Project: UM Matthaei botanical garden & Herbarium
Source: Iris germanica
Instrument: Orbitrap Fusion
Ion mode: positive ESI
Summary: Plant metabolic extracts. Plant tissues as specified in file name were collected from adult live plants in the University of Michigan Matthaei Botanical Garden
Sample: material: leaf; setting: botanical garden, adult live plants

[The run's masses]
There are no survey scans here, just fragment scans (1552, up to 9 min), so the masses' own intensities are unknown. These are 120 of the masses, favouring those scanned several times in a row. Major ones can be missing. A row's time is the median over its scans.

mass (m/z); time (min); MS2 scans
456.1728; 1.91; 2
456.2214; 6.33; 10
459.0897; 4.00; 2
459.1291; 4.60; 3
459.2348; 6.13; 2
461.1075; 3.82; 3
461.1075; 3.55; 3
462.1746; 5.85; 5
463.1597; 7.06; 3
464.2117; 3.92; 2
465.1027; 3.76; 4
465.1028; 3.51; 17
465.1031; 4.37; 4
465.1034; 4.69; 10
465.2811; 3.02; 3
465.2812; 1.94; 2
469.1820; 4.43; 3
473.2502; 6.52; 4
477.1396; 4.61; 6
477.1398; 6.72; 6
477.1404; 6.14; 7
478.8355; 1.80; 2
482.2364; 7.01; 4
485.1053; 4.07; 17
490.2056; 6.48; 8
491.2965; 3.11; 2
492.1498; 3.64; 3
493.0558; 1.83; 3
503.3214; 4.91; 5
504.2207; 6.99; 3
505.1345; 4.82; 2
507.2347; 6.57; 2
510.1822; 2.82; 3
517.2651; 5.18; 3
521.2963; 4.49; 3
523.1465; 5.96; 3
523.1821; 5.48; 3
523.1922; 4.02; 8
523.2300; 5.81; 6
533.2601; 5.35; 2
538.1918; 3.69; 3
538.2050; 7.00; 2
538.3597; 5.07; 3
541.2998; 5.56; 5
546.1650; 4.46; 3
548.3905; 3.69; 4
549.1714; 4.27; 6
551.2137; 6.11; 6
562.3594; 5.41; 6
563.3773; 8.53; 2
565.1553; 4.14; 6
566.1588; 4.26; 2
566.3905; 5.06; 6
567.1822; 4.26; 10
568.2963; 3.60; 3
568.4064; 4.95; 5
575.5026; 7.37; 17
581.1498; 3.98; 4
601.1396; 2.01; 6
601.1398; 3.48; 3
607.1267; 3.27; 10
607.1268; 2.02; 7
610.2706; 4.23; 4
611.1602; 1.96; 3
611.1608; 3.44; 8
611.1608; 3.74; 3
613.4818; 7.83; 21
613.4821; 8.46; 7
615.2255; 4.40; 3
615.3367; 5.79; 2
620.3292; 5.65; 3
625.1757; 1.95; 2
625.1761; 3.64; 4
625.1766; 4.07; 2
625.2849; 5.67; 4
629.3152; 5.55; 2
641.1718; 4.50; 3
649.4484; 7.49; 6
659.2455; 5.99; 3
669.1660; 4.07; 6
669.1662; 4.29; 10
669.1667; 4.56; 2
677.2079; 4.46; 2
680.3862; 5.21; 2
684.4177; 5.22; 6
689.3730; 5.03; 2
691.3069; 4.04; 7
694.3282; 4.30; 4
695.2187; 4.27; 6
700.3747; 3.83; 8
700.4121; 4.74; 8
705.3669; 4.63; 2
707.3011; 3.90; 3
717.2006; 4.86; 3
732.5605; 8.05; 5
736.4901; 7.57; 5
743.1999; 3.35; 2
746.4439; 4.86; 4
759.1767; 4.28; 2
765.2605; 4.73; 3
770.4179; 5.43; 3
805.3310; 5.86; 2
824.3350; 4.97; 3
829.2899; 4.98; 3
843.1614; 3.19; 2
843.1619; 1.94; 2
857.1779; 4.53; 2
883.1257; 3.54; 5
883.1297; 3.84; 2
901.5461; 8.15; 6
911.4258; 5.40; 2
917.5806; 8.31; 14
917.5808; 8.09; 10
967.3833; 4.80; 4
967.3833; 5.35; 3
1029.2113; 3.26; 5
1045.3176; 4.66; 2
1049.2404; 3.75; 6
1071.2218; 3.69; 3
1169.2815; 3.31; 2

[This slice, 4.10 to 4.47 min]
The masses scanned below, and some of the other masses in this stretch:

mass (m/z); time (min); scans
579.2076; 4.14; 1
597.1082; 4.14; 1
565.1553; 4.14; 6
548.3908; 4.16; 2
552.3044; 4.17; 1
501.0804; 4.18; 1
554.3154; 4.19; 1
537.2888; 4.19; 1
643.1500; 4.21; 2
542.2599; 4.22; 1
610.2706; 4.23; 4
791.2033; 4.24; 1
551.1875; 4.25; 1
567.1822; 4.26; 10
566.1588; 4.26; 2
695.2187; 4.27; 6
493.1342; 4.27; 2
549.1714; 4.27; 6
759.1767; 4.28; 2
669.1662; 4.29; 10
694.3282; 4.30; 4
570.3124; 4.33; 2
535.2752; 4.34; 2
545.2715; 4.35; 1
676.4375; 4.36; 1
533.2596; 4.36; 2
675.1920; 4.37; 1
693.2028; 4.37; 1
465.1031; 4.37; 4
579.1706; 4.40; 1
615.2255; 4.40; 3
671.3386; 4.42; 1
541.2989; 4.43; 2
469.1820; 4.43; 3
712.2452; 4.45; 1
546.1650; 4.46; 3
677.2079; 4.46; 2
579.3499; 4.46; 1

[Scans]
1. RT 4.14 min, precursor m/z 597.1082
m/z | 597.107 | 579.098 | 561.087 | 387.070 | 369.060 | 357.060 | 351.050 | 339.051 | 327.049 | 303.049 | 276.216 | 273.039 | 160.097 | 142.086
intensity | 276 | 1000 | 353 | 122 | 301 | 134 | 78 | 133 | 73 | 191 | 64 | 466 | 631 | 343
Ion formula probably C25H25O17+.
Assigned peaks:
  597.107 C25H25O17+ (precursor)
  579.098 C25H23O16+
  561.087 C25H21O15+
  387.070 C19H15O9+
  369.060 C19H13O8+
  357.060 C18H13O8+
  351.050 C19H11O7+
  339.051 C18H11O7+
  327.049 C17H11O7+
  303.049 C15H11O7+
  273.039 C14H9O6+

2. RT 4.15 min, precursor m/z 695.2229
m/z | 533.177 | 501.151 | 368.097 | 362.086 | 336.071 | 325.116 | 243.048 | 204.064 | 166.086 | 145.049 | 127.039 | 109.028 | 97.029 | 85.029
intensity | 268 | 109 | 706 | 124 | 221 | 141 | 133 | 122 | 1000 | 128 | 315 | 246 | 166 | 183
Low-mass fragments fit 97.029 C5H5O2+, 85.029 C4H5O2+. No formula scored well. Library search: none.

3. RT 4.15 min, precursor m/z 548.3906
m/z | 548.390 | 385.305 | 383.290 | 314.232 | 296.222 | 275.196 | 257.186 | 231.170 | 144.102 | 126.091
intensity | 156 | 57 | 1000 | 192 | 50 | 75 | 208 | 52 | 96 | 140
Formula candidates: C27H54N3O8+ 0.46. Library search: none.

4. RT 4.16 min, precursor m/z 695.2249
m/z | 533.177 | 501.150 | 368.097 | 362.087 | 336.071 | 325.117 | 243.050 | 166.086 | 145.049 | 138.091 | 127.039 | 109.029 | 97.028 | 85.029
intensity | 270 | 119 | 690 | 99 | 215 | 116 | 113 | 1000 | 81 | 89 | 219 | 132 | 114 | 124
Low-mass fragments fit 109.029 C6H5O2+, 97.028 C5H5O2+, 85.029 C4H5O2+. Formula candidates: C26H39N4O18+ 0.13. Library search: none.

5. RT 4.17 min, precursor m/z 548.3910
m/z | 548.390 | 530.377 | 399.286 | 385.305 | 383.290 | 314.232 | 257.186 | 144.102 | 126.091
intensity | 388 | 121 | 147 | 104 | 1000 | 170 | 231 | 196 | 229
Formula candidates: C27H54N3O8+ 0.71. Top candidate: [M+H]+ of C27H53N3O8. Assuming C27H54N3O8+: fragment formulas: 399.286 C21H39N2O5+, 385.305 C21H41N2O4+, 383.290 C21H39N2O4+, 314.232 C17H32NO4+, 257.186 C13H25N2O3+, 144.102 C7H14NO2+, 126.091 C7H12NO+. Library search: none.

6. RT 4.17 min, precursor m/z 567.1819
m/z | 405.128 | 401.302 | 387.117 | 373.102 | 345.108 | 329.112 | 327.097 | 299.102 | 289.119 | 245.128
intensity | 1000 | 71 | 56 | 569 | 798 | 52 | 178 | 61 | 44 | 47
Precursor loses C6H10O5 to 405.128. Formula candidates: C25H31N2O13+ 0.59. Assuming C25H31N2O13+: assigned product ions: 405.128 C19H21N2O8+, 373.102 C18H17N2O7+, 345.108 C17H17N2O6+, 329.112 C17H17N2O5+, 327.097 C17H15N2O5+, 299.102 C16H15N2O4+, 289.119 C15H17N2O4+, 245.128 C14H17N2O2+. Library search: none.

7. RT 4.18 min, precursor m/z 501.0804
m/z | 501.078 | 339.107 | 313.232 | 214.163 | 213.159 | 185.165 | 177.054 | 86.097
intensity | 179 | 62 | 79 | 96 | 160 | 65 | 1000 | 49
[M+K]+ of C22H22O11; probably Isoscoparin, COc1cc(-c2cc(=O)c3c(O)c(C4OC(CO)C(O)C(O)C4O)c(O)cc3o2)ccc1O or a near isomer. This ion alone may not settle the call.
Assigned peaks:
  501.078 C22H22KO11+ (precursor)
  339.107 C16H19O8+
  177.054 C10H9O3+

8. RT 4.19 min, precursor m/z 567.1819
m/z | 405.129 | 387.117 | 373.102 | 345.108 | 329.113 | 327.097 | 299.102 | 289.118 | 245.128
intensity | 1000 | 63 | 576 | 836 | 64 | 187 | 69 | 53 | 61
Precursor loses C6H10O5 to 405.129. Formula candidates: C25H31N2O13+ 0.64. Assuming C25H31N2O13+: fragments: 405.129 C19H21N2O8+, 387.117 C19H19N2O7+, 373.102 C18H17N2O7+, 345.108 C17H17N2O6+, 329.113 C17H17N2O5+, 327.097 C17H15N2O5+, 299.102 C16H15N2O4+, 289.118 C15H17N2O4+, 245.128 C14H17N2O2+. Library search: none.

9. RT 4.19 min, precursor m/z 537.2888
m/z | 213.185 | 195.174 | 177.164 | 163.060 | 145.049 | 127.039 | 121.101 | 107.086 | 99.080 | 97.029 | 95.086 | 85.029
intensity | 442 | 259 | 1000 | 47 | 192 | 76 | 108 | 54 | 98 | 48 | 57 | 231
The ion is C25H45O12+.
Assigned peaks:
  213.185 C13H25O2+
  195.174 C13H23O+
  177.164 C13H21+
  163.060 C6H11O5+
  145.049 C6H9O4+
  127.039 C6H7O3+
  121.101 C9H13+
  107.086 C8H11+
  99.080 C6H11O+
  97.029 C5H5O2+
  95.086 C7H11+
  85.029 C4H5O2+

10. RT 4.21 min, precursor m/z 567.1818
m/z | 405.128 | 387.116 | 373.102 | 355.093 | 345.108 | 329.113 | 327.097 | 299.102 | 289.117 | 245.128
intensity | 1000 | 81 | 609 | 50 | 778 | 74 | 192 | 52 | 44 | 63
Precursor loses C6H10O5 to 405.128. Formula candidates: C25H31N2O13+ 0.44. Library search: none.

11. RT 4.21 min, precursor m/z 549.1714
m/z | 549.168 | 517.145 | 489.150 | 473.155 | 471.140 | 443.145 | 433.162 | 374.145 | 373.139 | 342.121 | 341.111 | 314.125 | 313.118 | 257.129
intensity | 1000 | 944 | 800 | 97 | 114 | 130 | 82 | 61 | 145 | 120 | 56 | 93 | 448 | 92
Precursor loses CH4O to 517.145, C2H4O2 to 489.150, C6H8O6 to 373.139. Formula candidates: C25H29N2O12+ 0.61. Assuming C25H29N2O12+: assigned ions: 517.145 C24H25N2O11+, 489.150 C23H25N2O10+, 473.155 C23H25N2O9+, 471.140 C23H23N2O9+, 443.145 C22H23N2O8+, 433.162 C21H25N2O8+, 373.139 C19H21N2O6+, 314.125 C14H20NO7+, 313.118 C17H17N2O4+, 257.129 C15H17N2O2+. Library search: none.

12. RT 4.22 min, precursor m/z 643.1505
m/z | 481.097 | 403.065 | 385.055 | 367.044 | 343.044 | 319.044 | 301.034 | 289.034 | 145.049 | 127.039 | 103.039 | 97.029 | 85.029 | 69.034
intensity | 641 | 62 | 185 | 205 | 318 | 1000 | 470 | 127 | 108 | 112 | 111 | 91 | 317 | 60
Ion C27H31O18+, likely [M+H]+ of C27H30O18; structure open.
Assigned peaks:
  481.097 C21H21O13+
  403.065 C19H15O10+
  385.055 C19H13O9+
  343.044 C17H11O8+
  319.044 C15H11O8+
  301.034 C15H9O7+
  289.034 C14H9O7+
  145.049 C6H9O4+
  127.039 C6H7O3+
  103.039 C4H7O3+
  97.029 C5H5O2+
  85.029 C4H5O2+
  69.034 C4H5O+

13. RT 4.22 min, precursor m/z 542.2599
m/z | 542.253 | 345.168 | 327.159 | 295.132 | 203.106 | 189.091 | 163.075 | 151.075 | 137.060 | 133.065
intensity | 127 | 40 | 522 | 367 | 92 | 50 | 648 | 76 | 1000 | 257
Tentatively Secoisolariciresinol monoglucoside, COc1cc(CC(CO)C(COC2OC(CO)C(O)C(O)C2O)Cc2ccc(O)c(OC)c2)ccc1O or a related isomer (C26H36O11, [M+NH4]+).
Possible structures for C26H36O11 [M+NH4]+ (probability):
  Secoisolariciresinol monoglucoside, COc1cc(CC(CO)C(COC2OC(CO)C(O)C(O)C2O)Cc2ccc(O)c(OC)c2)ccc1O, p=41%
  COc1cc(CC(CO)C(CO)Cc2ccc(OC3OC(CO)C(O)C(O)C3O)c(OC)c2)ccc1O, p=11%
  other, p=48%
Assigned peaks:
  345.168 C20H25O5+
  295.132 C19H19O3+
  203.106 C13H15O2+
  189.091 C12H13O2+
  163.075 C10H11O2+
  151.075 C9H11O2+
  137.060 C8H9O2+
  133.065 C9H9O+

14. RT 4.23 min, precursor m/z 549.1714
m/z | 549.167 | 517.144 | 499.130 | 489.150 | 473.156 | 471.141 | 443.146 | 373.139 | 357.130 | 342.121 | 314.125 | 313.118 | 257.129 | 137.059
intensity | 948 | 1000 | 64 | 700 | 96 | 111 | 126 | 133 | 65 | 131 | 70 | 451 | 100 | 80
Precursor loses CH4O to 517.144, C2H4O2 to 489.150, C6H8O6 to 373.139. Formula candidates: C25H29N2O12+ 0.35. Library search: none.

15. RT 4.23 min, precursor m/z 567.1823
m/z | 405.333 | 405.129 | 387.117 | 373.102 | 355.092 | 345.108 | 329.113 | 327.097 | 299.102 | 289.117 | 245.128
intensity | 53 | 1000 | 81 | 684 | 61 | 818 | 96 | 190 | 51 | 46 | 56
Precursor loses C6H10O5 to 405.129. Formula candidates: C25H31N2O13+ 0.45. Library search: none.

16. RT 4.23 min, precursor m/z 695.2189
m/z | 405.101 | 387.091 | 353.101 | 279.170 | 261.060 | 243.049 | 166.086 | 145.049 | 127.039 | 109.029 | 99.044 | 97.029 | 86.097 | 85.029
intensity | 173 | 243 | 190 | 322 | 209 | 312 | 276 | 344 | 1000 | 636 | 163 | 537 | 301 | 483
Low-mass fragments fit 109.029 C6H5O2+, 99.044 C5H7O2+, 97.029 C5H5O2+, 86.097 C5H12N+, 85.029 C4H5O2+. No formula scored well. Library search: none.

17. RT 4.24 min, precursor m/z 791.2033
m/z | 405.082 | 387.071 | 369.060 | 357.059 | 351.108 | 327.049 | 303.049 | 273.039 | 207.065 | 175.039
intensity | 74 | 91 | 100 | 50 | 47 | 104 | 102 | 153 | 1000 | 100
Ion C36H39O20+, likely [M+H-2H2O]+ of C36H42O22; structure open.
Assigned peaks:
  405.082 C19H17O10+
  387.071 C19H15O9+
  369.060 C19H13O8+
  357.059 C18H13O8+
  351.108 C17H19O8+
  327.049 C17H11O7+
  303.049 C15H11O7+
  273.039 C14H9O6+
  207.065 C11H11O4+
  175.039 C10H7O3+

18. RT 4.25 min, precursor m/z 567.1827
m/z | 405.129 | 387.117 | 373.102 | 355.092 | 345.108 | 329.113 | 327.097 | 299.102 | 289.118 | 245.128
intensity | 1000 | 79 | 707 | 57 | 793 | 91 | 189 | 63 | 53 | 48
Precursor loses C6H10O5 to 405.129. Formula candidates: C25H31N2O13+ 0.63. Assuming C25H31N2O13+: peaks explained: 405.129 C19H21N2O8+, 387.117 C19H19N2O7+, 373.102 C18H17N2O7+, 355.092 C18H15N2O6+, 345.108 C17H17N2O6+, 329.113 C17H17N2O5+, 327.097 C17H15N2O5+, 299.102 C16H15N2O4+, 289.118 C15H17N2O4+, 245.128 C14H17N2O2+. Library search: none.

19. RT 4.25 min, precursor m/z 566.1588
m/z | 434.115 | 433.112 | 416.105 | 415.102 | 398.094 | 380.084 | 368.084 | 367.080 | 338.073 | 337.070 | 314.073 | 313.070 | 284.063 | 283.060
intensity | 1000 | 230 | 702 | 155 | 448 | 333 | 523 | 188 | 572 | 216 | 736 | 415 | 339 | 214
The ion is C26H29O14+. The selected precursor is its M+1 isotope peak.

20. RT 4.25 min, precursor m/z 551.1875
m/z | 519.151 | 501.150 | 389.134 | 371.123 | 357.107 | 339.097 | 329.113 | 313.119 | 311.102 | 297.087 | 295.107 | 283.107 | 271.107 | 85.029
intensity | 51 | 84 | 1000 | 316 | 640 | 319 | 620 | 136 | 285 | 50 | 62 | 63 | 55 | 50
Precursor loses C6H10O5 to 389.134, C6H12O6 to 371.123. Formula candidates: C25H31N2O12+ 0.67. Assuming C25H31N2O12+: fragments: 501.150 C24H25N2O10+, 389.134 C19H21N2O7+, 371.123 C19H19N2O6+, 357.107 C18H17N2O6+, 339.097 C18H15N2O5+, 329.113 C17H17N2O5+, 313.119 C17H17N2O4+, 311.102 C17H15N2O4+, 297.087 C16H13N2O4+, 295.107 C17H15N2O3+, 283.107 C16H15N2O3+, 271.107 C15H15N2O3+, 85.029 C4H5O2+. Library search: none.

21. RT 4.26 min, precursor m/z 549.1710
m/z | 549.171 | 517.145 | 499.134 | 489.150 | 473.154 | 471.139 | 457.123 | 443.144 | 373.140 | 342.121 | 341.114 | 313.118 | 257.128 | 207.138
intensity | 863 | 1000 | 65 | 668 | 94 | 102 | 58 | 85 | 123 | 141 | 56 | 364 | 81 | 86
Precursor loses CH4O to 517.145, C2H4O2 to 489.150, C6H8O6 to 373.140. Formula candidates: C25H29N2O12+ 0.67. Top candidate: [M+H]+ of C25H28N2O12. Assuming C25H29N2O12+: fragment formulas: 517.145 C24H25N2O11+, 499.134 C24H23N2O10+, 489.150 C23H25N2O10+, 473.154 C23H25N2O9+, 471.139 C23H23N2O9+, 457.123 C22H21N2O9+, 443.144 C22H23N2O8+, 373.140 C19H21N2O6+, 341.114 C18H17N2O5+, 313.118 C17H17N2O4+, 257.128 C15H17N2O2+, 207.138 C13H19O2+. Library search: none.

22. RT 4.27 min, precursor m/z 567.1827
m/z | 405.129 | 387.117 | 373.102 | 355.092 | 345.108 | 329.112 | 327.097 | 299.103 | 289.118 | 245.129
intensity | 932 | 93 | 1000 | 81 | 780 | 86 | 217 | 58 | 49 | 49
Precursor loses C6H10O5 to 405.129. Formula candidates: C25H31N2O13+ 0.47. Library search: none.

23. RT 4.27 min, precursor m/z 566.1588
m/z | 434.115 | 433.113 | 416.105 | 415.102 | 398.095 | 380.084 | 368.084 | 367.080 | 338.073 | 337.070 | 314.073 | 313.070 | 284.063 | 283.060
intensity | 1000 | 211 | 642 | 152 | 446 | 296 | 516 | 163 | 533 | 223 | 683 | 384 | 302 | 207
The ion is C26H29O14+. The selected precursor is its M+1 isotope peak.

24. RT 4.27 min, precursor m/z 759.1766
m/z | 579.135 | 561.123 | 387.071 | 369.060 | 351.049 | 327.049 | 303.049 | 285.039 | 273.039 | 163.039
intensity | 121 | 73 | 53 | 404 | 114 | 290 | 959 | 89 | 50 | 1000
Ion C35H35O19+, likely [M+H]+ of C35H34O19; structure open. Class: Benzopyrans.
Assigned peaks:
  579.135 C26H27O15+
  561.123 C26H25O14+
  387.071 C19H15O9+
  369.060 C19H13O8+
  351.049 C19H11O7+
  327.049 C17H11O7+
  303.049 C15H11O7+
  285.039 C15H9O6+
  273.039 C14H9O6+
  163.039 C9H7O3+

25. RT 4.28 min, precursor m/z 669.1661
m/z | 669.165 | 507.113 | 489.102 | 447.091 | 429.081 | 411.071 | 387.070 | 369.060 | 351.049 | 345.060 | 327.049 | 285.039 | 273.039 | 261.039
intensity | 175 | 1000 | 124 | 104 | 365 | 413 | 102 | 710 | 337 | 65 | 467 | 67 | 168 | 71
Ion C29H33O18+, likely [M+H]+ of C29H32O18; structure open.
Assigned peaks:
  669.165 C29H33O18+ (precursor)
  507.113 C23H23O13+
  489.102 C23H21O12+
  447.091 C21H19O11+
  429.081 C21H17O10+
  411.071 C21H15O9+
  387.070 C19H15O9+
  369.060 C19H13O8+
  351.049 C19H11O7+
  345.060 C17H13O8+
  327.049 C17H11O7+
  285.039 C15H9O6+
  273.039 C14H9O6+
  261.039 C13H9O6+

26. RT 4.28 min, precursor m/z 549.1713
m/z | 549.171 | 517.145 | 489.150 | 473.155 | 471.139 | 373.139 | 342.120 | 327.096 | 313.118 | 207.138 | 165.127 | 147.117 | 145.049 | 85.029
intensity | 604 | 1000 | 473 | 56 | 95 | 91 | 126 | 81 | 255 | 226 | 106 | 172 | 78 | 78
Precursor loses CH4O to 517.145, C2H4O2 to 489.150. Formula candidates: C25H29N2O12+ 0.66. Assuming C25H29N2O12+: assigned product ions: 517.145 C24H25N2O11+, 489.150 C23H25N2O10+, 473.155 C23H25N2O9+, 471.139 C23H23N2O9+, 373.139 C19H21N2O6+, 342.120 C15H20NO8+, 327.096 C17H15N2O5+, 313.118 C17H17N2O4+, 207.138 C13H19O2+, 165.127 C11H17O+, 147.117 C11H15+, 145.049 C6H9O4+, 85.029 C4H5O2+. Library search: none.

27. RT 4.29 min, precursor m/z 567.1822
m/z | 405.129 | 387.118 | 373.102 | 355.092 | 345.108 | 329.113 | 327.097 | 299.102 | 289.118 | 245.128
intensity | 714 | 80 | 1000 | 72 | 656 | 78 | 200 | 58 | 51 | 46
Precursor loses C6H10O5 to 405.129. Formula candidates: C25H31N2O13+ 0.63. Assuming C25H31N2O13+: fragments: 405.129 C19H21N2O8+, 387.118 C19H19N2O7+, 373.102 C18H17N2O7+, 355.092 C18H15N2O6+, 345.108 C17H17N2O6+, 329.113 C17H17N2O5+, 327.097 C17H15N2O5+, 299.102 C16H15N2O4+, 289.118 C15H17N2O4+, 245.128 C14H17N2O2+. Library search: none.

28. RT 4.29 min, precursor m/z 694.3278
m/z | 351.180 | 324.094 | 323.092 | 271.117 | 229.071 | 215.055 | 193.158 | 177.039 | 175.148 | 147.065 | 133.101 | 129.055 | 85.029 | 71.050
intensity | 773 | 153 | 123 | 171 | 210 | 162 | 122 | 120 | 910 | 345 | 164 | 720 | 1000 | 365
Ion C31H52NO16+, likely [M+NH4]+ of C31H48O16; structure open.
Assigned peaks:
  351.180 C19H27O6+
  324.094 C11H18NO10+
  323.092 C19H15O5+
  271.117 C13H19O6+
  229.071 C10H13O6+
  215.055 C9H11O6+
  177.039 C6H9O6+
  175.148 C13H19+
  147.065 C6H11O4+
  133.101 C10H13+
  129.055 C6H9O3+
  85.029 C4H5O2+
  71.050 C4H7O+

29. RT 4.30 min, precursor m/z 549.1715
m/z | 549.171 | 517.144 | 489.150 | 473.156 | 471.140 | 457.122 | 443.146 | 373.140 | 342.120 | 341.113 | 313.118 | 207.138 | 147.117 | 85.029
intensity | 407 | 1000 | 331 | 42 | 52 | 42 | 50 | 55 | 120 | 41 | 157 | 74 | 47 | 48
Precursor loses CH4O to 517.144, C2H4O2 to 489.150. Formula candidates: C25H29N2O12+ 0.67. Assuming C25H29N2O12+: fragment formulas: 517.144 C24H25N2O11+, 489.150 C23H25N2O10+, 473.156 C23H25N2O9+, 471.140 C23H23N2O9+, 443.146 C22H23N2O8+, 373.140 C19H21N2O6+, 342.120 C15H20NO8+, 341.113 C18H17N2O5+, 313.118 C17H17N2O4+, 207.138 C13H19O2+, 147.117 C11H15+, 85.029 C4H5O2+. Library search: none.

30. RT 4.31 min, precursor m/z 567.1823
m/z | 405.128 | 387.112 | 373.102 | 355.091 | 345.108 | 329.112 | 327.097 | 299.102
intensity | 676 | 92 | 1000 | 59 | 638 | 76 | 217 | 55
Precursor loses C6H10O5 to 405.128. Formula candidates: C25H31N2O13+ 0.58. Assuming C25H31N2O13+: assigned ions: 405.128 C19H21N2O8+, 387.112 C13H23O13+, 373.102 C18H17N2O7+, 345.108 C17H17N2O6+, 329.112 C17H17N2O5+, 327.097 C17H15N2O5+, 299.102 C16H15N2O4+. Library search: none.

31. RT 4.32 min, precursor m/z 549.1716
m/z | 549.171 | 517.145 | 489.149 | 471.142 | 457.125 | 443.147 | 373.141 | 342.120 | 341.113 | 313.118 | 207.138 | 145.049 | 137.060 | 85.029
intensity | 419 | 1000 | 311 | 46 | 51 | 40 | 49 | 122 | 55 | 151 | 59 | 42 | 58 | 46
Precursor loses CH4O to 517.145, C2H4O2 to 489.149. Formula candidates: C25H29N2O12+ 0.68. Assuming C25H29N2O12+: assigned ions: 517.145 C24H25N2O11+, 489.149 C23H25N2O10+, 471.142 C23H23N2O9+, 457.125 C22H21N2O9+, 443.147 C22H23N2O8+, 373.141 C19H21N2O6+, 342.120 C15H20NO8+, 341.113 C18H17N2O5+, 313.118 C17H17N2O4+, 207.138 C13H19O2+, 145.049 C6H9O4+, 137.060 C8H9O2+, 85.029 C4H5O2+. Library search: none.

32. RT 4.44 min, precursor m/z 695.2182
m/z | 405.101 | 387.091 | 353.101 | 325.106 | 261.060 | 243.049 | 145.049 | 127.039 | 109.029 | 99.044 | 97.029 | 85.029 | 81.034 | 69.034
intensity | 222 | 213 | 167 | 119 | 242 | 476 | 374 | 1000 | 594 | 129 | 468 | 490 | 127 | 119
The ion is C32H39O17+.
Assigned peaks:
  405.101 C16H21O12+
  387.091 C16H19O11+
  353.101 C20H17O6+
  325.106 C19H17O5+
  261.060 C10H13O8+
  243.049 C10H11O7+
  145.049 C6H9O4+
  127.039 C6H7O3+
  109.029 C6H5O2+
  99.044 C5H7O2+
  97.029 C5H5O2+
  85.029 C4H5O2+
  81.034 C5H5O+
  69.034 C4H5O+

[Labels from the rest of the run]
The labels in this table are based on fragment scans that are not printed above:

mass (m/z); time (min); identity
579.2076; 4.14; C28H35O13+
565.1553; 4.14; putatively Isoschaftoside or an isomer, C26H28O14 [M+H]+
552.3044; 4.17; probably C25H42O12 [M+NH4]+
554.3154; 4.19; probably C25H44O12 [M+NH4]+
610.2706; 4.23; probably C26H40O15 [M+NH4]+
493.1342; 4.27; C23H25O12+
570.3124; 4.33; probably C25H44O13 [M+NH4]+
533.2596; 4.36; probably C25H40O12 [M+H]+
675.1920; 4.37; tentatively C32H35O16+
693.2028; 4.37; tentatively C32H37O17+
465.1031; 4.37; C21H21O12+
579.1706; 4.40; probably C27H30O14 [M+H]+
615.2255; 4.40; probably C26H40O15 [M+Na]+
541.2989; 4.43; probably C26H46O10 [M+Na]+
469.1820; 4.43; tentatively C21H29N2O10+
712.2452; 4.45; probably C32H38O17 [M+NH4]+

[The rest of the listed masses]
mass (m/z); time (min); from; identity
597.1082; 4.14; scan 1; tentatively C25H25O17+
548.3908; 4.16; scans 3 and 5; unknown
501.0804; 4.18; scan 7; likely Isoscoparin or an isomer, C22H22O11 [M+K]+
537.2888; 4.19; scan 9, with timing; probably [M+H]+ of the molecule that gives 554.3154 (C25H44O12)
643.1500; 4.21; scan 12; probably C27H30O18 [M+H]+
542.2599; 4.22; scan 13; tentatively Secoisolariciresinol monoglucoside or an isomer, C26H36O11 [M+NH4]+
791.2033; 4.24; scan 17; probably C36H42O22 [M+H-2H2O]+
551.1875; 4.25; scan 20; unknown
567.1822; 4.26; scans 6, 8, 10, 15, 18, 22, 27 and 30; unknown
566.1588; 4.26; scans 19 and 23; perhaps an isotope peak of C26H29O14+
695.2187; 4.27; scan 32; C32H39O17+
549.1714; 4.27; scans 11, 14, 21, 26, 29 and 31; unknown
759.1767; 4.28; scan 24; probably C35H34O19 [M+H]+
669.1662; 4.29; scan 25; probably C29H32O18 [M+H]+
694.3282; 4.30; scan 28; probably C31H48O16 [M+NH4]+
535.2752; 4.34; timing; probably [M+H-H2O]+ of the molecule that gives 570.3124 (C25H44O13)
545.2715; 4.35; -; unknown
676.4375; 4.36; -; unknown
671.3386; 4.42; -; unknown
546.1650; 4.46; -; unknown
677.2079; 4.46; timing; probably [M+H-H2O]+ of the molecule that gives 712.2452 (C32H38O17)
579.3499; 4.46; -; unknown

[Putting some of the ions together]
- At 4.19 min, 2 masses probably come from one molecule, C25H44O12: 554.3154 [M+NH4]+ and 537.2888 [M+H]+.
- At 4.33 min, 2 masses probably come from one molecule, C25H44O13: 570.3124 [M+NH4]+ and 535.2752 [M+H-H2O]+.
- At 4.45 min, 2 masses probably come from one molecule, C32H38O17: 712.2452 [M+NH4]+ and 677.2079 [M+H-H2O]+.